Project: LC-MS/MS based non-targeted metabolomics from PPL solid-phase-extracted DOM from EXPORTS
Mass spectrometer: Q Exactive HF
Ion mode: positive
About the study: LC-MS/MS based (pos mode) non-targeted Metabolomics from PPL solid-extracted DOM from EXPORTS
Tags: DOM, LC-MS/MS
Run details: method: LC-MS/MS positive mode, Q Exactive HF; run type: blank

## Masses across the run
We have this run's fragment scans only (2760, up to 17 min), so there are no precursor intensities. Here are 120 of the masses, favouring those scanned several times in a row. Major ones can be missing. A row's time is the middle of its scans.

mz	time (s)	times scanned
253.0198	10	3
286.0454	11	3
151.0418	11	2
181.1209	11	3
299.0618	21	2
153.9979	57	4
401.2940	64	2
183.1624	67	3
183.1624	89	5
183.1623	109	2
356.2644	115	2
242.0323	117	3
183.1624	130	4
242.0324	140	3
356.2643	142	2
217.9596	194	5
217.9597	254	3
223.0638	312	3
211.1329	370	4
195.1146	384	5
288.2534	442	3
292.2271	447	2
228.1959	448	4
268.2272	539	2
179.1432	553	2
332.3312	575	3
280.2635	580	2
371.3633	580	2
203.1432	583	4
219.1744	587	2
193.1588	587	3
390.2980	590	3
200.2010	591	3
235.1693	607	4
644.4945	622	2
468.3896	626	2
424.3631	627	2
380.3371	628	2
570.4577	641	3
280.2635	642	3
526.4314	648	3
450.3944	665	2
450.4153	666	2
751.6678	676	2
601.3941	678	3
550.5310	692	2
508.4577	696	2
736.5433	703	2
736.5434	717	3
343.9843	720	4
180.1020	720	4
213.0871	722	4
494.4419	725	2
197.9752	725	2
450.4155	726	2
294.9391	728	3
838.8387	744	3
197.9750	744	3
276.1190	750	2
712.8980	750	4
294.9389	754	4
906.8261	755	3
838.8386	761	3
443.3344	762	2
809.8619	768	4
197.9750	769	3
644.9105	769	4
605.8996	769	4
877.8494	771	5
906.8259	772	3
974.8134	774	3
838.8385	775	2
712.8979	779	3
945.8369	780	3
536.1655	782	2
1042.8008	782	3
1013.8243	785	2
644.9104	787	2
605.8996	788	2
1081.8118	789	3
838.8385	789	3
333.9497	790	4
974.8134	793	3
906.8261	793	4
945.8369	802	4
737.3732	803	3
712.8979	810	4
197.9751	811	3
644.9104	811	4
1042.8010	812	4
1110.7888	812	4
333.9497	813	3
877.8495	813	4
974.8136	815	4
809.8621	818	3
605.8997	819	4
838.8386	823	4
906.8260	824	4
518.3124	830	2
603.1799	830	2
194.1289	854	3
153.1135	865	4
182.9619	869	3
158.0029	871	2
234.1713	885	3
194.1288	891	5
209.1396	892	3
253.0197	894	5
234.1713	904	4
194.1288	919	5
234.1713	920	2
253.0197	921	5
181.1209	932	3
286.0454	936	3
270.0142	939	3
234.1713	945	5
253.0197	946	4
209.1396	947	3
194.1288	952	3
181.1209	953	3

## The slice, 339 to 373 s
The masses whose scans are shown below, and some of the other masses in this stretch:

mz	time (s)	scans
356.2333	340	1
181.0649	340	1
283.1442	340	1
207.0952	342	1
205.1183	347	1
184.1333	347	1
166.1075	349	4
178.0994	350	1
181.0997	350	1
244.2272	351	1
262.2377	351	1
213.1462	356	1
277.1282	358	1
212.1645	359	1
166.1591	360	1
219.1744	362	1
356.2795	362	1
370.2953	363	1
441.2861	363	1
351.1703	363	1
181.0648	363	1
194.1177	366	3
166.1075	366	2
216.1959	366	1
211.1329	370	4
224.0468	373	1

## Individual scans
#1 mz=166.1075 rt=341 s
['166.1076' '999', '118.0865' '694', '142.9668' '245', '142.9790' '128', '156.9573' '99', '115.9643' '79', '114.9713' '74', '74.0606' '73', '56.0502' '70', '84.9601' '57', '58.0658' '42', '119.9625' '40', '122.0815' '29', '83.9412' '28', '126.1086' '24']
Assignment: Ion formula C6H16NO4+; adduct and structure open. Confidence 1.00.
Annotated peaks: 56.0502 C3H6N+; 58.0658 C3H8N+; 74.0606 C3H8NO+ (C3H8O3 lost); 118.0865 C5H12NO2+ (CH4O2 lost); 122.0815 C4H12NO3+ (C2H4O lost); 166.1076 C6H16NO4+ (precursor)
Structure candidates for C6H15NO4 [M+H]+, most likely first: 2-hydroxy-N,N-bis(2-hydroxyethyl)ethanamine oxide, [O-][N+](CCO)(CCO)CCO (0.45); something else (0.55)

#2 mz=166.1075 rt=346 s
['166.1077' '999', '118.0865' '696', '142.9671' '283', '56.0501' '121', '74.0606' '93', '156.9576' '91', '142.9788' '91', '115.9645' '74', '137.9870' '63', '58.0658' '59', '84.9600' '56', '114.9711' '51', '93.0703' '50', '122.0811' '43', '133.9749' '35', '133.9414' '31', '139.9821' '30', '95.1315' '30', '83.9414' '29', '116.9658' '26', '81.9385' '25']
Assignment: Ion formula C6H16NO4+; adduct and structure open. Confidence 1.00.
Annotated peaks: 56.0501 C3H6N+; 58.0658 C3H8N+; 74.0606 C3H8NO+ (C3H8O3 lost); 118.0865 C5H12NO2+ (CH4O2 lost); 122.0811 C4H12NO3+ (C2H4O lost); 166.1077 C6H16NO4+ (precursor)
Structure candidates for C6H15NO4 [M+H]+, most likely first: 2-hydroxy-N,N-bis(2-hydroxyethyl)ethanamine oxide, [O-][N+](CCO)(CCO)CCO (0.45); something else (0.55)

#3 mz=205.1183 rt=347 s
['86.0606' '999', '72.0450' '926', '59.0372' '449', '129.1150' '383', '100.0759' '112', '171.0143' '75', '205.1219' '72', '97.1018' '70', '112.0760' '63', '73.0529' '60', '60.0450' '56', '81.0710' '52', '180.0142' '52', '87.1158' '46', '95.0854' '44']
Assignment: Ion formula C8H17N2O4+; adduct and structure open. Confidence 0.98.
Annotated peaks: 60.0450 C2H6NO+; 72.0450 C3H6NO+; 81.0710 C6H9+; 86.0606 C4H8NO+; 95.0854 C7H11+; 97.1018 C7H13+; 100.0759 C5H10NO+; 112.0760 C6H10NO+ (C2H7NO3 lost)

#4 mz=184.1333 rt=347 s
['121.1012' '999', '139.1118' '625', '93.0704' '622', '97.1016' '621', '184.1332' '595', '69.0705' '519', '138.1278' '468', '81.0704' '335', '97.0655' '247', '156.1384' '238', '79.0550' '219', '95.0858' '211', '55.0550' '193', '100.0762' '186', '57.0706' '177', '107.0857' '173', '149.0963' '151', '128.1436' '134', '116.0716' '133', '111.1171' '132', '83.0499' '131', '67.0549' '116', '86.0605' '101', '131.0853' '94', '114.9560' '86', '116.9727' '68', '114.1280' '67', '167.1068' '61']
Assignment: Ion formula C10H18NO2+; adduct and structure open. Confidence 1.00.
Annotated peaks: 55.0550 C4H7+; 57.0706 C4H9+; 67.0549 C5H7+; 69.0705 C5H9+; 79.0550 C6H7+; 81.0704 C6H9+; 83.0499 C5H7O+; 86.0605 C4H8NO+ (C6H10O lost); 93.0704 C7H9+ (C3H9NO2 lost); 95.0858 C7H11+ (C3H7NO2 lost); 97.0655 C6H9O+ (C4H9NO lost); 97.1016 C7H13+ (C3H5NO2 lost); 100.0762 C5H10NO+ (C5H8O lost); 107.0857 C8H11+ (C2H7NO2 lost); 111.1171 C8H15+ (C2H3NO2 lost); 114.1280 C7H16N+ (C3H2O2 lost); 116.0716 C5H10NO2+ (C5H8 lost); 121.1012 C9H13+ (CH5NO2 lost); 128.1436 C8H18N+ (C2O2 lost); 131.0853 C10H11+ (2 H2O + NH3 lost); 138.1278 C9H16N+ (CH2O2 lost); 139.1118 C9H15O+ (CH3NO lost); 149.0963 C10H13O+ (H2O + NH3 lost); 156.1384 C9H18NO+ (CO lost); 167.1068 C10H15O2+ (NH3 lost); 184.1332 C10H18NO2+ (precursor)

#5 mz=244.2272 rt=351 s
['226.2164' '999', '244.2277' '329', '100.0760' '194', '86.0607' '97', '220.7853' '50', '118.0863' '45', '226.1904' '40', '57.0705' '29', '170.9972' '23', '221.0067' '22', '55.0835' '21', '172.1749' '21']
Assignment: Ion C14H30NO2+, likely [M+H]+ of C14H29NO2; structure open. Confidence 0.94.
Annotated peaks: 86.0607 C4H8NO+; 100.0760 C5H10NO+; 118.0863 C5H12NO2+; 226.2164 C14H28NO+ (H2O lost); 244.2277 C14H30NO2+ (precursor)

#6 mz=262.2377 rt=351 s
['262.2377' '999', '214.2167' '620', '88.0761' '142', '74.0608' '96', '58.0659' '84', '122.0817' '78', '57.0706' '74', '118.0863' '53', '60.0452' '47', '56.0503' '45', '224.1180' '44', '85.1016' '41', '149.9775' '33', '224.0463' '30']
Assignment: [M+H]+ of C14H31NO3; a weak lead is N,N-bis(2-hydroxyethyl)decan-1-amine oxide, CCCCCCCCCC[N+]([O-])(CCO)CCO or something close to it. Confidence 0.64.
Annotated peaks: 56.0503 C3H6N+; 57.0706 C4H9+; 58.0659 C3H8N+; 60.0452 C2H6NO+; 74.0608 C3H8NO+; 85.1016 C6H13+; 88.0761 C4H10NO+; 118.0863 C5H12NO2+; 122.0817 C4H12NO3+; 214.2167 C13H28NO+ (CH4O2 lost); 262.2377 C14H32NO3+ (precursor)

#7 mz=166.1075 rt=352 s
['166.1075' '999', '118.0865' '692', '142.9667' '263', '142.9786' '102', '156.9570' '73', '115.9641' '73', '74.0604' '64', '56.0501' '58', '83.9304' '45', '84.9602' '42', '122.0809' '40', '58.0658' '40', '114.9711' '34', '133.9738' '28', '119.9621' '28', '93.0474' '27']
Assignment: Ion formula C6H16NO4+; adduct and structure open. Confidence 0.93.
Annotated peaks: 56.0501 C3H6N+; 58.0658 C3H8N+; 74.0604 C3H8NO+ (C3H8O3 lost); 118.0865 C5H12NO2+ (CH4O2 lost); 122.0809 C4H12NO3+ (C2H4O lost); 166.1075 C6H16NO4+ (precursor)
Structure candidates for C6H15NO4 [M+H]+, most likely first: 2-hydroxy-N,N-bis(2-hydroxyethyl)ethanamine oxide, [O-][N+](CCO)(CCO)CCO (0.48); something else (0.52)

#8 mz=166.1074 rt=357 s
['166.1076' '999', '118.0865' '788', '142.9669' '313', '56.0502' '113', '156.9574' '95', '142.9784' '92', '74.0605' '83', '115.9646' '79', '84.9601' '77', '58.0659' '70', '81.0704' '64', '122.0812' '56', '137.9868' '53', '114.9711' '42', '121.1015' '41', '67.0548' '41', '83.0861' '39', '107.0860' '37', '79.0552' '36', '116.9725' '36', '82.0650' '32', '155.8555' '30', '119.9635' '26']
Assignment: Ion formula C6H16NO4+; adduct and structure open. Confidence 0.93.
Annotated peaks: 56.0502 C3H6N+; 58.0659 C3H8N+; 67.0548 C5H7+; 74.0605 C3H8NO+ (C3H8O3 lost); 82.0650 C5H8N+; 118.0865 C5H12NO2+ (CH4O2 lost); 122.0812 C4H12NO3+ (C2H4O lost); 166.1076 C6H16NO4+ (precursor)
Structure candidates for C6H15NO4 [M+H]+, most likely first: 2-hydroxy-N,N-bis(2-hydroxyethyl)ethanamine oxide, [O-][N+](CCO)(CCO)CCO (0.48); something else (0.52)

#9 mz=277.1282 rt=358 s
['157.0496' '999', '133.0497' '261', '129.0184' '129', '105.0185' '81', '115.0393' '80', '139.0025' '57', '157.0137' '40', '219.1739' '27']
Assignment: Level 2: Triethyl citrate | C12H20O7 | [M+H]+ | CCOC(=O)CC(O)(CC(=O)OCC)C(=O)OCC. Class: Organic acids and derivatives / Carboxylic acids and derivatives.
Annotated peaks: 105.0185 C3H5O4+; 115.0393 C5H7O3+; 129.0184 C5H5O4+; 133.0497 C5H9O4+; 157.0496 C7H9O4+

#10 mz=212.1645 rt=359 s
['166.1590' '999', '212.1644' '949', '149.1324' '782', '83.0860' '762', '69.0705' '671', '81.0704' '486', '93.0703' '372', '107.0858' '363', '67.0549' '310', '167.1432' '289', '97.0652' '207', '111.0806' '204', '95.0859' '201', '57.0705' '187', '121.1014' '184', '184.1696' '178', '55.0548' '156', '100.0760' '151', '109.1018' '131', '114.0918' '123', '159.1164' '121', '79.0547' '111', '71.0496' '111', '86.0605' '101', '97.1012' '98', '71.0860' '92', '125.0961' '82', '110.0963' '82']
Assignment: Ion formula C12H22NO2+; adduct and structure open. Confidence 1.00.
Annotated peaks: 55.0548 C4H7+; 57.0705 C4H9+; 67.0549 C5H7+; 69.0705 C5H9+; 71.0496 C4H7O+; 71.0860 C5H11+; 79.0547 C6H7+; 81.0704 C6H9+; 83.0860 C6H11+; 86.0605 C4H8NO+; 93.0703 C7H9+; 95.0859 C7H11+; 97.0652 C6H9O+; 97.1012 C7H13+; 100.0760 C5H10NO+; 107.0858 C8H11+; 109.1018 C8H13+; 110.0963 C7H12N+; 111.0806 C7H11O+; 114.0918 C6H12NO+ (C6H10O lost); 121.1014 C9H13+ (C3H9NO2 lost); 125.0961 C8H13O+ (C4H9NO lost); 149.1324 C11H17+ (CH5NO2 lost); 159.1164 C12H15+ (2 H2O + NH3 lost); 166.1590 C11H20N+ (CH2O2 lost); 167.1432 C11H19O+ (CH3NO lost); 184.1696 C11H22NO+ (CO lost); 212.1644 C12H22NO2+ (precursor)
Structure candidates, most likely first: azacyclotridecane-2,13-dione, O=C1CCCCCCCCCCC(=O)N1 as [M+H]+ (0.16); 12-amino-12-oxododecanoic acid, NC(=O)CCCCCCCCCCC(=O)O as [M+H-H2O]+ (in silico) (0.09); something else (0.75)

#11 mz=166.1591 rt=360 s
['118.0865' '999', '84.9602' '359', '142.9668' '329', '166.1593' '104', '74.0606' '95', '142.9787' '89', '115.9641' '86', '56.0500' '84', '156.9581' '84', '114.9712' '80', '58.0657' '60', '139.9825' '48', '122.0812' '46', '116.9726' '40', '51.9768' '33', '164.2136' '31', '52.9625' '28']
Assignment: Best ion formula, uncertain: C11H20N+. A better scan would help confirm this. Much of the strong signal is not assigned to this ion.

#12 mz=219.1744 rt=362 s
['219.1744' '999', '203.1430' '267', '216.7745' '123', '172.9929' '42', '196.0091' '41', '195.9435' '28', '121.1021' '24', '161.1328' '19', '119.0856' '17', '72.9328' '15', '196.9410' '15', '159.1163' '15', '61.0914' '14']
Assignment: Ion formula C15H23O+; adduct and structure open. Confidence 0.93.
Annotated peaks: 119.0856 C9H11+; 121.1021 C9H13+ (C6H10O lost); 161.1328 C12H17+ (C3H6O lost); 203.1430 C14H19O+ (CH4 lost); 219.1744 C15H23O+ (precursor)

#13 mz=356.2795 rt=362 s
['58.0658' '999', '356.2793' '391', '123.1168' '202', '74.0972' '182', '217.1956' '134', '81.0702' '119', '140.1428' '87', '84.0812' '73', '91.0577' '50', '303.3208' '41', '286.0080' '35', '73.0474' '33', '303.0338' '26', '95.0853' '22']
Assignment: Ion C20H38NO4+, likely [M+H]+ of C20H37NO4; structure open. Confidence 0.97. Likely class: Fatty Acyls.
Annotated peaks: 58.0658 C3H8N+; 74.0972 C4H12N+; 81.0702 C6H9+; 84.0812 C5H10N+; 123.1168 C9H15+; 356.2793 C20H38NO4+ (precursor)
Structure candidates for C20H37NO4 [M+H]+, most likely first: COC(=O)CCCCCCCCC(=O)OC1CC(C)(C)NC(C)(C)C1 (in silico) (0.11); CCC(C)(CC(C)(C)C(=O)OC)C(=O)OC1CC(C)(C)NC(C)(C)C1 (0.03); something else (0.86)

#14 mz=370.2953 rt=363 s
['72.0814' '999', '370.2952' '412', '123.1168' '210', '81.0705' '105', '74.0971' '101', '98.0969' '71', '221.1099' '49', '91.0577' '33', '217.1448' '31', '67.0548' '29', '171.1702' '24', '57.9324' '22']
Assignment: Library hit: Methyl 1,2,2,6,6-pentamethyl-4-piperidinyl sebacate; C21H39NO4; [M+H]+; COC(=O)CCCCCCCCC(=O)OC1CC(C)(C)N(C)C(C)(C)C1. Isomers are not excluded.
Annotated peaks: 67.0548 C5H7+; 72.0814 C4H10N+; 81.0705 C6H9+; 98.0969 C6H12N+; 123.1168 C9H15+; 370.2952 C21H40NO4+ (precursor)

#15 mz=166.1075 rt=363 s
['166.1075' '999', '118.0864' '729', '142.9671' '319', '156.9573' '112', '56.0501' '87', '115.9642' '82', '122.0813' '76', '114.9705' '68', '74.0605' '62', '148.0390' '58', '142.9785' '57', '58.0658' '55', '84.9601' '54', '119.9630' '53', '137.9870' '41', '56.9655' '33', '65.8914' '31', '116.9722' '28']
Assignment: Ion formula C6H16NO4+; adduct and structure open. Confidence 0.93.
Annotated peaks: 56.0501 C3H6N+; 58.0658 C3H8N+; 74.0605 C3H8NO+ (C3H8O3 lost); 118.0864 C5H12NO2+ (CH4O2 lost); 122.0813 C4H12NO3+ (C2H4O lost); 166.1075 C6H16NO4+ (precursor)
Structure candidates for C6H15NO4 [M+H]+, most likely first: 2-hydroxy-N,N-bis(2-hydroxyethyl)ethanamine oxide, [O-][N+](CCO)(CCO)CCO (0.48); something else (0.52)

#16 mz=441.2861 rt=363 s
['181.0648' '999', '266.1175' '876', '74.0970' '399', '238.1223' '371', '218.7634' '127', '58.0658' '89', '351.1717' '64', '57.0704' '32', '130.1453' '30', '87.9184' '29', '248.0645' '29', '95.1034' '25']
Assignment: Low-mass fragments fit 74.0970 C4H12N+, 58.0658 C3H8N+.

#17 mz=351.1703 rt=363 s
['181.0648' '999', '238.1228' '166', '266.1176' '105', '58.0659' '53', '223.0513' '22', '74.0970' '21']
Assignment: Best ion formula, uncertain: C21H23N2O3+. Confidence 0.80.
Annotated peaks: 58.0659 C3H8N+; 181.0648 C13H9O+; 238.1228 C16H16NO+; 266.1176 C17H16NO2+ (C4H7NO lost)

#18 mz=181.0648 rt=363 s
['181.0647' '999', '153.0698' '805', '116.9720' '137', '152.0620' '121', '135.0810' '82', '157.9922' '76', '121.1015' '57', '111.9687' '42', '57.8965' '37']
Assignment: Best ion formula, uncertain: C13H9O+. A better scan would help confirm this. Confidence 0.85.
Annotated peaks: 152.0620 C12H8+•; 153.0698 C12H9+ (CO lost); 181.0647 C13H9O+ (precursor)
Structure candidates, most likely first: Fluorenone, O=C1c2ccccc2-c2ccccc21 as [M+H]+ (0.16); 4-phenylbenzoic-acid, O=C(O)c1ccc(-c2ccccc2)cc1 as [M+H-H2O]+ (0.03); something else (0.81)

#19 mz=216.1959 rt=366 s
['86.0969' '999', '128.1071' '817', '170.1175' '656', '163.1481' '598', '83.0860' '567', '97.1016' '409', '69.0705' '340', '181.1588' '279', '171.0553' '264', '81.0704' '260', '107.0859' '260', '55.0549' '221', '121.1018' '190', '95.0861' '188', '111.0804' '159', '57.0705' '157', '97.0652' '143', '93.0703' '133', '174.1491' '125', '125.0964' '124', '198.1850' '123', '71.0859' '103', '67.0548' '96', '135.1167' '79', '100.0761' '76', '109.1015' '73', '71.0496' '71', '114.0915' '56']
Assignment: Ion formula C12H26NO2+; adduct and structure open. Confidence 1.00.
Annotated peaks: 55.0549 C4H7+; 57.0705 C4H9+; 67.0548 C5H7+; 69.0705 C5H9+; 71.0496 C4H7O+; 71.0859 C5H11+; 81.0704 C6H9+; 83.0860 C6H11+; 93.0703 C7H9+; 95.0861 C7H11+; 97.0652 C6H9O+; 97.1016 C7H13+; 107.0859 C8H11+; 109.1015 C8H13+; 111.0804 C7H11O+; 121.1018 C9H13+; 135.1167 C10H15+; 163.1481 C12H19+ (2 H2O + NH3 lost); 174.1491 C9H20NO2+ (C3H6 lost); 181.1588 C12H21O+ (H2O + NH3 lost); 198.1850 C12H24NO+ (H2O lost)

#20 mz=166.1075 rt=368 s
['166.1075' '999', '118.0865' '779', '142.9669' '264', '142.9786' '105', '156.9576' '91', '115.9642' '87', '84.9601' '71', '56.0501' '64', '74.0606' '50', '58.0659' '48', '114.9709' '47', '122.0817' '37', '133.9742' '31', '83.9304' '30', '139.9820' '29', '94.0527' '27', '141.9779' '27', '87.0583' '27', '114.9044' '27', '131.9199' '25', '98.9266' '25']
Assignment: Ion formula C6H16NO4+; adduct and structure open. Confidence 1.00.
Annotated peaks: 56.0501 C3H6N+; 58.0659 C3H8N+; 74.0606 C3H8NO+ (C3H8O3 lost); 118.0865 C5H12NO2+ (CH4O2 lost); 122.0817 C4H12NO3+ (C2H4O lost); 166.1075 C6H16NO4+ (precursor)
Structure candidates for C6H15NO4 [M+H]+, most likely first: 2-hydroxy-N,N-bis(2-hydroxyethyl)ethanamine oxide, [O-][N+](CCO)(CCO)CCO (0.45); something else (0.55)

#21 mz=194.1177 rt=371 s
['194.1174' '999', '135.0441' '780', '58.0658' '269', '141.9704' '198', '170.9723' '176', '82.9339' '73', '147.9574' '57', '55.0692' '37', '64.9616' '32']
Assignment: Tentatively (4-carboxyphenyl)methyl-trimethylazanium, C[N+](C)(C)Cc1ccc(C(=O)O)cc1 (C11H16NO2, [M]+). A better scan would help confirm this. Confidence 0.53.
Annotated peaks: 58.0658 C3H8N+; 135.0441 C8H7O2+ (C3H9N lost); 194.1174 C11H16NO2+ (precursor)
Structure candidates for C11H16NO2 [M]+, most likely first: (4-carboxyphenyl)methyl-trimethylazanium, C[N+](C)(C)Cc1ccc(C(=O)O)cc1 (0.53); (3-carboxyphenyl)methyl-trimethylazanium, C[N+](C)(C)Cc1cccc(C(=O)O)c1 (0.06); something else (0.41)

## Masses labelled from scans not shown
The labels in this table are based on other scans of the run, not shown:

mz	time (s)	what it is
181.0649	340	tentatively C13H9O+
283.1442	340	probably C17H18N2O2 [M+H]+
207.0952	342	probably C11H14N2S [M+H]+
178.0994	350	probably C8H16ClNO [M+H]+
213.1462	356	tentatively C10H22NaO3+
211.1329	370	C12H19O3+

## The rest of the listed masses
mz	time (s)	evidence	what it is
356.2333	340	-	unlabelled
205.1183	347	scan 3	C8H17N2O4+
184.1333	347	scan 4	C10H18NO2+
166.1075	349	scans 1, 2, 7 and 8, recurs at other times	C6H16NO4+ (perhaps background, or a peak's tail)
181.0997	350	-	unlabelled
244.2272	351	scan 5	probably C14H29NO2 [M+H]+
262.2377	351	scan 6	tentatively N,N-bis(2-hydroxyethyl)decan-1-amine oxide or an isomer, C14H31NO3 [M+H]+, usually a lab contaminant
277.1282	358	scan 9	putatively Triethyl citrate, C12H20O7 [M+H]+, usually a lab contaminant
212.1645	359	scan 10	C12H22NO2+
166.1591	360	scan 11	tentatively C11H20N+ (the spectrum may be mixed)
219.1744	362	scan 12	C15H23O+
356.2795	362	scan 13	probably C20H37NO4 [M+H]+
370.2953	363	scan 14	putatively Methyl 1,2,2,6,6-pentamethyl-4-piperidinyl sebacate, C21H39NO4 [M+H]+, usually a lab contaminant
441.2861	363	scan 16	unlabelled
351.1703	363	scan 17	tentatively C21H23N2O3+
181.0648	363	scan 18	tentatively C13H9O+
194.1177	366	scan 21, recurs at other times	tentatively (4-carboxyphenyl)methyl-trimethylazanium, C11H16NO2 [M]+, usually a lab contaminant (perhaps background, or a peak's tail)
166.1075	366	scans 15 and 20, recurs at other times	C6H16NO4+ (perhaps background, or a peak's tail)
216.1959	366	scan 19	C12H26NO2+
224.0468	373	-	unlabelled